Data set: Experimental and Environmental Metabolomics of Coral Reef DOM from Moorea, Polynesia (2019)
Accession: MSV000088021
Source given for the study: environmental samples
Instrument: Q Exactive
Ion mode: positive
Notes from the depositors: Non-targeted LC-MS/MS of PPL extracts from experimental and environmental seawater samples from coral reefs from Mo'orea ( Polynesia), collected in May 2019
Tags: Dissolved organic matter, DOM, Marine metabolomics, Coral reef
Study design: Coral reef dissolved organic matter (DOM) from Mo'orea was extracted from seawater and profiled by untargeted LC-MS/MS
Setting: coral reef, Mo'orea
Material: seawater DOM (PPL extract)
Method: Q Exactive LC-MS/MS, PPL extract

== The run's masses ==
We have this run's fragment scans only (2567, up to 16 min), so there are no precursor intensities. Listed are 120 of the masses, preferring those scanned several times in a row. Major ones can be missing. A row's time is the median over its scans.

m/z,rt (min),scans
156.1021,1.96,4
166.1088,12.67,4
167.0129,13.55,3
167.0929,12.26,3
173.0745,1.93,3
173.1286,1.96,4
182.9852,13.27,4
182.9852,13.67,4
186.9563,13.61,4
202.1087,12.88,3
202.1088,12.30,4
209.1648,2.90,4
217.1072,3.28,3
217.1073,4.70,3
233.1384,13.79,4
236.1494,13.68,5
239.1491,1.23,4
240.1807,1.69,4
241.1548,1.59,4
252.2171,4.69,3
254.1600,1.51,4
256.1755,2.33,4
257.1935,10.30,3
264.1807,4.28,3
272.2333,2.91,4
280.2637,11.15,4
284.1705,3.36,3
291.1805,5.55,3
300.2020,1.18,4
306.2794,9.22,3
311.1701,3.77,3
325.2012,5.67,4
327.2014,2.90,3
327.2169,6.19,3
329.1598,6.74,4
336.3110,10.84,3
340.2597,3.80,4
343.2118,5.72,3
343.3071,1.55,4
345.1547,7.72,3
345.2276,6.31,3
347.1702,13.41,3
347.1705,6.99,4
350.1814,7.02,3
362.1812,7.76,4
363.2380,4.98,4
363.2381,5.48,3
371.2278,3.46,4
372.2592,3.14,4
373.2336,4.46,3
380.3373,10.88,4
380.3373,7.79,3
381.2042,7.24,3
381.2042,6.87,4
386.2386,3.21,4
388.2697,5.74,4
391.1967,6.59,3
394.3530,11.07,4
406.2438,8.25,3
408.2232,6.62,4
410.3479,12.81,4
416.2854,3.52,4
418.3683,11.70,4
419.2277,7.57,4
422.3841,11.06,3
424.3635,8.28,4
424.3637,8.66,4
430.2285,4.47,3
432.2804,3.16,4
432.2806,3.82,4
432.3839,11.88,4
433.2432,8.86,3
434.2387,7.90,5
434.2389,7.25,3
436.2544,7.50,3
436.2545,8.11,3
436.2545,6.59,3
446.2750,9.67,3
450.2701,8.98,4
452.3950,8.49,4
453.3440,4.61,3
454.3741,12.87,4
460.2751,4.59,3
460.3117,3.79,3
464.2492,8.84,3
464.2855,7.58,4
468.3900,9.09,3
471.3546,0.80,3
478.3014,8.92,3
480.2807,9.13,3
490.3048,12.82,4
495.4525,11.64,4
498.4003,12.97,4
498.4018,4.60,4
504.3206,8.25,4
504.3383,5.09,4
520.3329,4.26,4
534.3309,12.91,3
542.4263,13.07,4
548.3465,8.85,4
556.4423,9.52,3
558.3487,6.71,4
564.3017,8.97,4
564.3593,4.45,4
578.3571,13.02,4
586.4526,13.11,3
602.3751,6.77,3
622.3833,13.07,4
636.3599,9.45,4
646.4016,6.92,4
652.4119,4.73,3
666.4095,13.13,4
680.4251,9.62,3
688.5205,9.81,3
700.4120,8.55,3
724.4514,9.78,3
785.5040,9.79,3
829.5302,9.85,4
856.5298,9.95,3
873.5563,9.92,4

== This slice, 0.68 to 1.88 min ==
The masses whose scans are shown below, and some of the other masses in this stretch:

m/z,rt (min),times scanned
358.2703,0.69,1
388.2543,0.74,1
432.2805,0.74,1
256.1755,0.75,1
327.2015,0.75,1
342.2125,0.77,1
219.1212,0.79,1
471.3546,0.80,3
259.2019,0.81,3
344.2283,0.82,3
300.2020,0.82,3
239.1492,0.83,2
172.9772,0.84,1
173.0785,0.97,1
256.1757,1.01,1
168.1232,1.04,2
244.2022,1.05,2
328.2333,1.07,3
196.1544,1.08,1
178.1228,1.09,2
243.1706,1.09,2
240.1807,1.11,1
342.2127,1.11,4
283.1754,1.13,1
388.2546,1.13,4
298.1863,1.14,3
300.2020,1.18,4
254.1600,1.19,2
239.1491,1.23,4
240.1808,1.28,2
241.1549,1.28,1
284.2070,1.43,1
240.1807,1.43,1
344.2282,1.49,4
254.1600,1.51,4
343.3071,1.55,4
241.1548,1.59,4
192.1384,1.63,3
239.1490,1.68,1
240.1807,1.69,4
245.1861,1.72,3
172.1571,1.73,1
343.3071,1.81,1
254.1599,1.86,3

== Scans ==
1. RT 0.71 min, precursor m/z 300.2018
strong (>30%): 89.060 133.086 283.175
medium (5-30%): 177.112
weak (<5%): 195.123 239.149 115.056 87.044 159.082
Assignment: Hexaethylene glycol, OCCOCCOCCOCCOCCOCCO; C12H26O7, [M+NH4]+. No standard was run. Class: Organooxygen compounds.
Assigned peaks:
  283.175 C12H27O7+ (NH3 lost)
  195.123 C8H19O5+
  89.060 C4H9O2+
Ranked candidates for C12H26O7 [M+NH4]+:
  Hexaethylene glycol, OCCOCCOCCOCCOCCOCCO (95%)
  something else (5%)

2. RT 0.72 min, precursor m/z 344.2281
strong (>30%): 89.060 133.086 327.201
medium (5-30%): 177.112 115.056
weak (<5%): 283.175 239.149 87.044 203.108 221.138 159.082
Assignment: heptaethylene glycol, OCCOCCOCCOCCOCCOCCOCCO; C14H30O8, [M+NH4]+. No standard was run. Class: Organooxygen compounds.
Assigned peaks:
  327.201 C14H31O8+ (NH3 lost)
  177.112 C8H17O4+
  89.060 C4H9O2+
Ranked candidates for C14H30O8 [M+NH4]+:
  heptaethylene glycol, OCCOCCOCCOCCOCCOCCOCCO (96%)
  something else (4%)

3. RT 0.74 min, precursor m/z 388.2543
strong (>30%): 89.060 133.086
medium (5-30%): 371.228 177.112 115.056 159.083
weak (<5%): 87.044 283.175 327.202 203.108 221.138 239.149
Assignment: Octaethylene glycol, OCCOCCOCCOCCOCCOCCOCCOCCO; C16H34O9, [M+NH4]+. No standard was run. Class: Organooxygen compounds.
Assigned peaks:
  371.228 C16H35O9+ (NH3 lost)
  177.112 C8H17O4+
  89.060 C4H9O2+
  87.044 C4H7O2+
Ranked candidates for C16H34O9 [M+NH4]+:
  Octaethylene glycol, OCCOCCOCCOCCOCCOCCOCCOCCO (90%)
  something else (10%)

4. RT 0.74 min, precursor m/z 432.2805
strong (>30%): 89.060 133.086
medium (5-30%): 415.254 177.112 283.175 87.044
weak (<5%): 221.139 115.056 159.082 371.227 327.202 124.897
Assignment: [M+NH4]+ of C18H38O10, probably Nonaethylene glycol, OCCOCCOCCOCCOCCOCCOCCOCCOCCO. Class: Organooxygen compounds.
Assigned peaks:
  415.254 C18H39O10+ (NH3 lost)
  283.175 C12H27O7+
  177.112 C8H17O4+
  89.060 C4H9O2+
  87.044 C4H7O2+
Ranked candidates for C18H38O10 [M+NH4]+:
  Nonaethylene glycol, OCCOCCOCCOCCOCCOCCOCCOCCOCCO (88%)
  something else (12%)

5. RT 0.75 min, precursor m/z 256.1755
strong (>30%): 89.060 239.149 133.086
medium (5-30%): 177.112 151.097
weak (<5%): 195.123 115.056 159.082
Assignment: pentaethylene glycol, OCCOCCOCCOCCOCCO; C10H22O6, [M+NH4]+. No standard was run. Class: Organooxygen compounds.
Assigned peaks:
  239.149 C10H23O6+ (NH3 lost)
  195.123 C8H19O5+ (C2H7NO lost)
  177.112 C8H17O4+
  151.097 C6H15O4+
  89.060 C4H9O2+
Ranked candidates for C10H22O6 [M+NH4]+:
  pentaethylene glycol, OCCOCCOCCOCCOCCO (91%)
  something else (9%)

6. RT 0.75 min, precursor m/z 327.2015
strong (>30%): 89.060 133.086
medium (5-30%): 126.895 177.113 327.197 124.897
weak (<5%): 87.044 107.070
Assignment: heptaethylene glycol, OCCOCCOCCOCCOCCOCCOCCO; C14H30O8, [M+H]+. No standard was run. Class: Organooxygen compounds.
Assigned peaks:
  177.113 C8H17O4+
  89.060 C4H9O2+
Ranked candidates for C14H30O8 [M+H]+:
  heptaethylene glycol, OCCOCCOCCOCCOCCOCCOCCO (97%)
  something else (3%)

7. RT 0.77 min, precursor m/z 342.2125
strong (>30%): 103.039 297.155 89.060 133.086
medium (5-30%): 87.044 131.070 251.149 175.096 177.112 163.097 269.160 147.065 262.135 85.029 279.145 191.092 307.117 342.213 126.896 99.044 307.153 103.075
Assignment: Tentatively CCOC(=O)COCCOCCOCCOCCOCCO or a related isomer (C14H28O8, [M+NH4]+).
Assigned peaks:
  342.213 C14H32NO8+ precursor
  297.155 C12H25O8+ (C2H7N lost)
  279.145 C12H23O7+
  269.160 C11H25O7+ (C3H7NO lost)
  251.149 C11H23O6+ (C3H9NO2 lost)
  177.112 C8H17O4+
  175.096 C8H15O4+
  163.097 C7H15O4+
  147.065 C6H11O4+
  131.070 C6H11O3+
  103.075 C5H11O2+
  103.039 C4H7O3+
  99.044 C5H7O2+
  89.060 C4H9O2+
  87.044 C4H7O2+
  85.029 C4H5O2+
Ranked candidates for C14H28O8 [M+NH4]+:
  CCOC(=O)COCCOCCOCCOCCOCCO (42%)
  something else (58%)

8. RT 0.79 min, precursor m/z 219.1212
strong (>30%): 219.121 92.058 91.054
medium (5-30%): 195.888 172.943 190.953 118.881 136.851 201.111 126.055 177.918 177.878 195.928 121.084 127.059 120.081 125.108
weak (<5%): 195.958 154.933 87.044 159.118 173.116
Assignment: Mass differences fit H2O to 201.111. Small ions: 125.108 C7H13N2+, 120.081 C8H10N+, 91.054 C7H7+. Commonly read as 91.054 (benzyl or tropylium), though other structures fit.

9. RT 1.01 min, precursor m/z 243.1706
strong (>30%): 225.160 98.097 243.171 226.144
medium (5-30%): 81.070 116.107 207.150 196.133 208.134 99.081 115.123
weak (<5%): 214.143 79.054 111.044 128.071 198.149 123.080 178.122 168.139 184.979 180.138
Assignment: Composition C12H23N2O3+; not identified further.
Assigned peaks:
  243.171 C12H23N2O3+ precursor
  226.144 C12H20NO3+ (NH3 lost)
  225.160 C12H21N2O2+ (H2O lost)
  214.143 C11H20NO3+ (CH3N lost)
  208.134 C12H18NO2+ (H2O + NH3 lost)
  207.150 C12H19N2O+ (2 H2O lost)
  196.133 C11H18NO2+ (CH5NO lost)
  116.107 C6H14NO+
  115.123 C6H15N2+
  99.081 C6H11O+
  98.097 C6H12N+
  81.070 C6H9+

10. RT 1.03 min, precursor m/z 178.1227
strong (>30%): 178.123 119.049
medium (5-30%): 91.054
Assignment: Composition C11H16NO+; not identified further.
Assigned peaks:
  178.123 C11H16NO+ precursor
  119.049 C8H7O+ (C3H9N lost)
  91.054 C7H7+ (C4H9NO lost)
Ranked candidates for C11H16NO [M]+:
  trimethyl(phenacyl)azanium, C[N+](C)(C)CC(=O)c1ccccc1 (15%)
  (2-formylphenyl)methyl-trimethylazanium, C[N+](C)(C)Cc1ccccc1C=O (5%)
  something else (80%)

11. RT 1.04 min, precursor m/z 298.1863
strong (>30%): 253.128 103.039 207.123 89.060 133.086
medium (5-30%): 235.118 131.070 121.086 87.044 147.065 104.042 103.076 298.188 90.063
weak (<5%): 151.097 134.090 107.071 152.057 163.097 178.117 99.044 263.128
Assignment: Ion C12H28NO7+, likely [M+NH4]+ of C12H24O7; structure open. Class: Carboxylic acids and derivatives.
Assigned peaks:
  298.188 C12H28NO7+ precursor
  253.128 C10H21O7+ (C2H7N lost)
  235.118 C10H19O6+
  207.123 C9H19O5+ (C3H9NO2 lost)
  151.097 C6H15O4+
  147.065 C6H11O4+
  131.070 C6H11O3+
  121.086 C5H13O3+
  103.076 C5H11O2+
  103.039 C4H7O3+
  89.060 C4H9O2+
  87.044 C4H7O2+
Ranked candidates for C12H24O7 [M+NH4]+:
  CCOC(=O)COCCOCCOCCOCCO (48%)
  something else (52%)

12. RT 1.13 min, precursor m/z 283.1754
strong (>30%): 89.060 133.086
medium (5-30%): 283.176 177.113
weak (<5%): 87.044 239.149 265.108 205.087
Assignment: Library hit: Hexaethylene glycol; C12H26O7; [M+H]+; OCCOCCOCCOCCOCCOCCO. Class: Organic oxygen compounds > Organooxygen compounds.
Assigned peaks:
  283.176 C12H27O7+ precursor
  239.149 C10H23O6+ (C2H4O lost)
  177.113 C8H17O4+
  89.060 C4H9O2+
  87.044 C4H7O2+

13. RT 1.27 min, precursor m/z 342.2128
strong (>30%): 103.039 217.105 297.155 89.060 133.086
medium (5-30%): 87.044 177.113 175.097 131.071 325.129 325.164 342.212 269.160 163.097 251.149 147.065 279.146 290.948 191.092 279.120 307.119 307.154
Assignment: Tentatively CCOC(=O)COCCOCCOCCOCCOCCO or a related isomer (C14H28O8, [M+NH4]+).
Assigned peaks:
  342.212 C14H32NO8+ precursor
  297.155 C12H25O8+ (C2H7N lost)
  269.160 C11H25O7+ (C3H7NO lost)
  251.149 C11H23O6+ (C3H9NO2 lost)
  177.113 C8H17O4+
  175.097 C8H15O4+
  163.097 C7H15O4+
  147.065 C6H11O4+
  131.071 C6H11O3+
  103.039 C4H7O3+
  89.060 C4H9O2+
  87.044 C4H7O2+
Ranked candidates for C14H28O8 [M+NH4]+:
  CCOC(=O)COCCOCCOCCOCCOCCO (42%)
  something else (58%)

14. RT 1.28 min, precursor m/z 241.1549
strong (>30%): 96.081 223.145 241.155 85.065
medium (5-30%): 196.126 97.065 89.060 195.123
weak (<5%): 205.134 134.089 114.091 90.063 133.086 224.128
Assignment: Composition C12H21N2O3+; not identified further.
Assigned peaks:
  241.155 C12H21N2O3+ precursor
  223.145 C12H19N2O2+ (H2O lost)
  205.134 C12H17N2O+ (2 H2O lost)
  97.065 C6H9O+
  96.081 C6H10N+
  85.065 C5H9O+

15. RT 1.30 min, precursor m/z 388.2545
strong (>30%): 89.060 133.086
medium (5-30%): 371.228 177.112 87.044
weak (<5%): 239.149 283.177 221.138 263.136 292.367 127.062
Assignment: Octaethylene glycol, OCCOCCOCCOCCOCCOCCOCCOCCO; C16H34O9, [M+NH4]+. No standard was run. Class: Organooxygen compounds.
Assigned peaks:
  371.228 C16H35O9+ (NH3 lost)
  177.112 C8H17O4+
  89.060 C4H9O2+
  87.044 C4H7O2+
Ranked candidates for C16H34O9 [M+NH4]+:
  Octaethylene glycol, OCCOCCOCCOCCOCCOCCOCCOCCO (91%)
  something else (9%)

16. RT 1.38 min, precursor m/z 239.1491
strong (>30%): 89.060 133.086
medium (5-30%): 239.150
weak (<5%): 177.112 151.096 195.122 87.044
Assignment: Composition C10H23O6+; not identified further. Class: Organooxygen compounds.
Assigned peaks:
  239.150 C10H23O6+ precursor
  177.112 C8H17O4+ (C2H6O2 lost)
  89.060 C4H9O2+

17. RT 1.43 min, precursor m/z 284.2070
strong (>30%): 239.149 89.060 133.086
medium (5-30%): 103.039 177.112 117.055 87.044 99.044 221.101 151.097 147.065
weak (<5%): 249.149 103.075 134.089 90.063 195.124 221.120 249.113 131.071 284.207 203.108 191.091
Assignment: Ion C12H30NO6+, likely [M+NH4]+ of C12H26O6; structure open.
Assigned peaks:
  284.207 C12H30NO6+ precursor
  239.149 C10H23O6+ (C2H7N lost)
  195.124 C8H19O5+ (C4H11NO lost)
  151.097 C6H15O4+
  147.065 C6H11O4+
  117.055 C5H9O3+
  103.075 C5H11O2+
  103.039 C4H7O3+
  99.044 C5H7O2+
  89.060 C4H9O2+
  87.044 C4H7O2+

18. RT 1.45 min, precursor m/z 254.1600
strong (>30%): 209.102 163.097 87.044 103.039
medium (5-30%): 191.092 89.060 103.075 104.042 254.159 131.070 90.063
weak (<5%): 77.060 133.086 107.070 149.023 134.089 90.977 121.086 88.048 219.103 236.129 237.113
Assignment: Ion C10H24NO6+, likely [M+NH4]+ of C10H20O6; structure open.
Assigned peaks:
  254.159 C10H24NO6+ precursor
  209.102 C8H17O6+ (C2H7N lost)
  191.092 C8H15O5+
  163.097 C7H15O4+ (C3H9NO2 lost)
  131.070 C6H11O3+
  107.070 C4H11O3+
  103.075 C5H11O2+
  103.039 C4H7O3+
  89.060 C4H9O2+
  87.044 C4H7O2+
  77.060 C3H9O2+
Ranked candidates for C10H20O6 [M+NH4]+:
  ethyl 2-[2-[2-(2-hydroxyethoxy)ethoxy]ethoxy]acetate, CCOC(=O)COCCOCCOCCO (23%)
  something else (77%)

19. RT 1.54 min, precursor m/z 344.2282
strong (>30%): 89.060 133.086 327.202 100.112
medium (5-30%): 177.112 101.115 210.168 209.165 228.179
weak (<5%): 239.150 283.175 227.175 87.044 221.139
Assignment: Composition C14H34NO8+; not identified further. Class: Organooxygen compounds.
Assigned peaks:
  327.202 C14H31O8+ (NH3 lost)
  177.112 C8H17O4+
  89.060 C4H9O2+

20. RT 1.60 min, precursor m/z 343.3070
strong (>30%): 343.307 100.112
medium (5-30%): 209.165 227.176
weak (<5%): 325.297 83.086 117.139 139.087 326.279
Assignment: [M+H]+ of C18H38N4O2; best candidate, uncertain: N,N'-bis(6-aminohexyl)hexanediamide, NCCCCCCNC(=O)CCCCC(=O)NCCCCCCN.
Assigned peaks:
  343.307 C18H39N4O2+ precursor
  227.176 C12H23N2O2+
  100.112 C6H14N+
Ranked candidates for C18H38N4O2 [M+H]+:
  N,N'-bis(6-aminohexyl)hexanediamide, NCCCCCCNC(=O)CCCCC(=O)NCCCCCCN (58%)
  something else (42%)

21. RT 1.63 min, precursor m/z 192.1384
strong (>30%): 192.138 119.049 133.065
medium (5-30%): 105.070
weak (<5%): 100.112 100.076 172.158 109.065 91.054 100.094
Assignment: Composition C12H18NO+; not identified further. Class: Benzene and substituted derivatives.
Assigned peaks:
  192.138 C12H18NO+ precursor
  133.065 C9H9O+ (C3H9N lost)
  119.049 C8H7O+ (C4H11N lost)
  105.070 C8H9+ (C4H9NO lost)
  100.112 C6H14N+ (C6H4O lost)
  100.076 C5H10NO+ (C7H8 lost)

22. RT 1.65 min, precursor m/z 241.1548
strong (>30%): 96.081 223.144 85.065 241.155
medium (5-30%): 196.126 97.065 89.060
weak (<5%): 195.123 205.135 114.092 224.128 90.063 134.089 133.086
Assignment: Composition C12H21N2O3+; not identified further.
Assigned peaks:
  241.155 C12H21N2O3+ precursor
  223.144 C12H19N2O2+ (H2O lost)
  205.135 C12H17N2O+ (2 H2O lost)
  97.065 C6H9O+
  96.081 C6H10N+
  85.065 C5H9O+

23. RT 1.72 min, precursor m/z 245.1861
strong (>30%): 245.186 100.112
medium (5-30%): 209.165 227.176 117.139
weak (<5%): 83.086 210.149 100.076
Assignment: Ion C12H25N2O3+, likely [M+H]+ of C12H24N2O3; structure open.
Assigned peaks:
  245.186 C12H25N2O3+ precursor
  227.176 C12H23N2O2+ (H2O lost)
  209.165 C12H21N2O+ (2 H2O lost)
  117.139 C6H17N2+
  100.112 C6H14N+
  83.086 C6H11+
Ranked candidates for C12H24N2O3 [M+H]+:
  6-(6-aminohexylamino)-6-oxohexanoic acid, NCCCCCCNC(=O)CCCCC(=O)O (in silico) (22%)
  something else (78%)

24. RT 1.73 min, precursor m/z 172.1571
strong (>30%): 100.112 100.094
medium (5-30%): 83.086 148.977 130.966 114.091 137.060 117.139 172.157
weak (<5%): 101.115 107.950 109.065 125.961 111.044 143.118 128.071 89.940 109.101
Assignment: Small ions: 117.139 C6H17N2+, 114.091 C6H12NO+, 100.112 C6H14N+.

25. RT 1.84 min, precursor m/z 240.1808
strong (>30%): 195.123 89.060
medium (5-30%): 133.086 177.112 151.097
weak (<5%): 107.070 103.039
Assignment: [M+NH4]+ of C10H22O5, probably 3,6,9,12-Tetraoxatetradecan-1-ol, CCOCCOCCOCCOCCO. Class: Organooxygen compounds.
Assigned peaks:
  195.123 C8H19O5+ (C2H7N lost)
  177.112 C8H17O4+
  151.097 C6H15O4+ (C4H11NO lost)
  107.070 C4H11O3+
  89.060 C4H9O2+
Ranked candidates for C10H22O5 [M+NH4]+:
  3,6,9,12-Tetraoxatetradecan-1-ol, CCOCCOCCOCCOCCO (73%)
  something else (27%)

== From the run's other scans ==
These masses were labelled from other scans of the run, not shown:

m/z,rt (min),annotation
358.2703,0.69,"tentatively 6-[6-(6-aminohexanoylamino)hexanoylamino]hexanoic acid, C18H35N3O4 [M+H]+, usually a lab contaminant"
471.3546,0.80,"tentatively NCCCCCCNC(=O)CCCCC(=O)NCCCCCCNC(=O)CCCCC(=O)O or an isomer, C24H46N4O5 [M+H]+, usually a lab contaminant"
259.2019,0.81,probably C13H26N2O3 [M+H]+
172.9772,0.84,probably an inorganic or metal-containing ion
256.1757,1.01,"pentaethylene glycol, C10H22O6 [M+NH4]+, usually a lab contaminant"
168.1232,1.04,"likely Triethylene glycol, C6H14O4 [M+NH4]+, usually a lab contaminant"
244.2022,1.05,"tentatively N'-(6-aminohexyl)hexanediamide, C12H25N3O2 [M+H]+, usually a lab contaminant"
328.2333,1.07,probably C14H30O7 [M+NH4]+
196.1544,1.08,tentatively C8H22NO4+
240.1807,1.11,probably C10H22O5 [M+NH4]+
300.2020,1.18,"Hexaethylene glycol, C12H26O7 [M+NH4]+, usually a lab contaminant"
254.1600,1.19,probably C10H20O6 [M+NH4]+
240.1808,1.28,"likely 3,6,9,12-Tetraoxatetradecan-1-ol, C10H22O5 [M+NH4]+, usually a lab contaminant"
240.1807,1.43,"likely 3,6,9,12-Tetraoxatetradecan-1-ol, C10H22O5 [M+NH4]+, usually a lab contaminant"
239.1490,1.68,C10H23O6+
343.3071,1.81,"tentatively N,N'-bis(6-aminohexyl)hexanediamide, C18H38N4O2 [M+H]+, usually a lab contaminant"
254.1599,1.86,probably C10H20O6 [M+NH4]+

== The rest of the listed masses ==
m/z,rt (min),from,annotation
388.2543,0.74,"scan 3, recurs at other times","Octaethylene glycol, C16H34O9 [M+NH4]+, usually a lab contaminant (perhaps background, or a peak's tail)"
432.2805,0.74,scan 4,"likely Nonaethylene glycol, C18H38O10 [M+NH4]+, usually a lab contaminant"
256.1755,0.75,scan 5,"pentaethylene glycol, C10H22O6 [M+NH4]+, usually a lab contaminant"
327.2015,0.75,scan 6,"heptaethylene glycol, C14H30O8 [M+H]+, usually a lab contaminant"
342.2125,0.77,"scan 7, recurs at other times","tentatively CCOC(=O)COCCOCCOCCOCCOCCO or an isomer, C14H28O8 [M+NH4]+, usually a lab contaminant (perhaps background, or a peak's tail)"
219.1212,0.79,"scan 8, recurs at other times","unknown (perhaps background, or a peak's tail)"
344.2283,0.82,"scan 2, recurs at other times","heptaethylene glycol, C14H30O8 [M+NH4]+, usually a lab contaminant (perhaps background, or a peak's tail)"
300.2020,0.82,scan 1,"Hexaethylene glycol, C12H26O7 [M+NH4]+, usually a lab contaminant"
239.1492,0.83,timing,"probably [M+H]+ of the molecule that gives 256.1755 (pentaethylene glycol), usually a lab contaminant"
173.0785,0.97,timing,"probably [M+Na]+ of the molecule that gives 168.1232 (likely Triethylene glycol), usually a lab contaminant"
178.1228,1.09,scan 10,C11H16NO+
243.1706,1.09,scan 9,C12H23N2O3+
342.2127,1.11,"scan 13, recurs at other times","tentatively CCOC(=O)COCCOCCOCCOCCOCCO or an isomer, C14H28O8 [M+NH4]+, usually a lab contaminant (perhaps background, or a peak's tail)"
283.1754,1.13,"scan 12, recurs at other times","putatively Hexaethylene glycol, C12H26O7 [M+H]+, usually a lab contaminant (perhaps background, or a peak's tail)"
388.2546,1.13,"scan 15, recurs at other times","Octaethylene glycol, C16H34O9 [M+NH4]+, usually a lab contaminant (perhaps background, or a peak's tail)"
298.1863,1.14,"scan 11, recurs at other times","probably C12H24O7 [M+NH4]+ (perhaps background, or a peak's tail)"
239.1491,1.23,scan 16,C10H23O6+
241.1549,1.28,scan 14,C12H21N2O3+
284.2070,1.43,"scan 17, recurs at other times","probably C12H26O6 [M+NH4]+ (perhaps background, or a peak's tail)"
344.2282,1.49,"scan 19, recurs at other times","C14H34NO8+ (perhaps background, or a peak's tail)"
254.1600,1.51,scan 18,probably C10H20O6 [M+NH4]+
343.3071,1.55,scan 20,"tentatively N,N'-bis(6-aminohexyl)hexanediamide, C18H38N4O2 [M+H]+, usually a lab contaminant"
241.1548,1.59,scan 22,C12H21N2O3+
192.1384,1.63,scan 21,C12H18NO+
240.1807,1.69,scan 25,"likely 3,6,9,12-Tetraoxatetradecan-1-ol, C10H22O5 [M+NH4]+, usually a lab contaminant"
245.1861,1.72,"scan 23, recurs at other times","probably C12H24N2O3 [M+H]+ (perhaps background, or a peak's tail)"
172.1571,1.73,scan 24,unknown

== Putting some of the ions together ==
- At 0.75 min, 2 masses probably come from one molecule, pentaethylene glycol (C10H22O6), usually a lab contaminant: 256.1755 [M+NH4]+ and 239.1492 [M+H]+.
- At 1.04 min, 2 masses probably come from one molecule, likely Triethylene glycol (C6H14O4), usually a lab contaminant: 168.1232 [M+NH4]+ and 173.0785 [M+Na]+.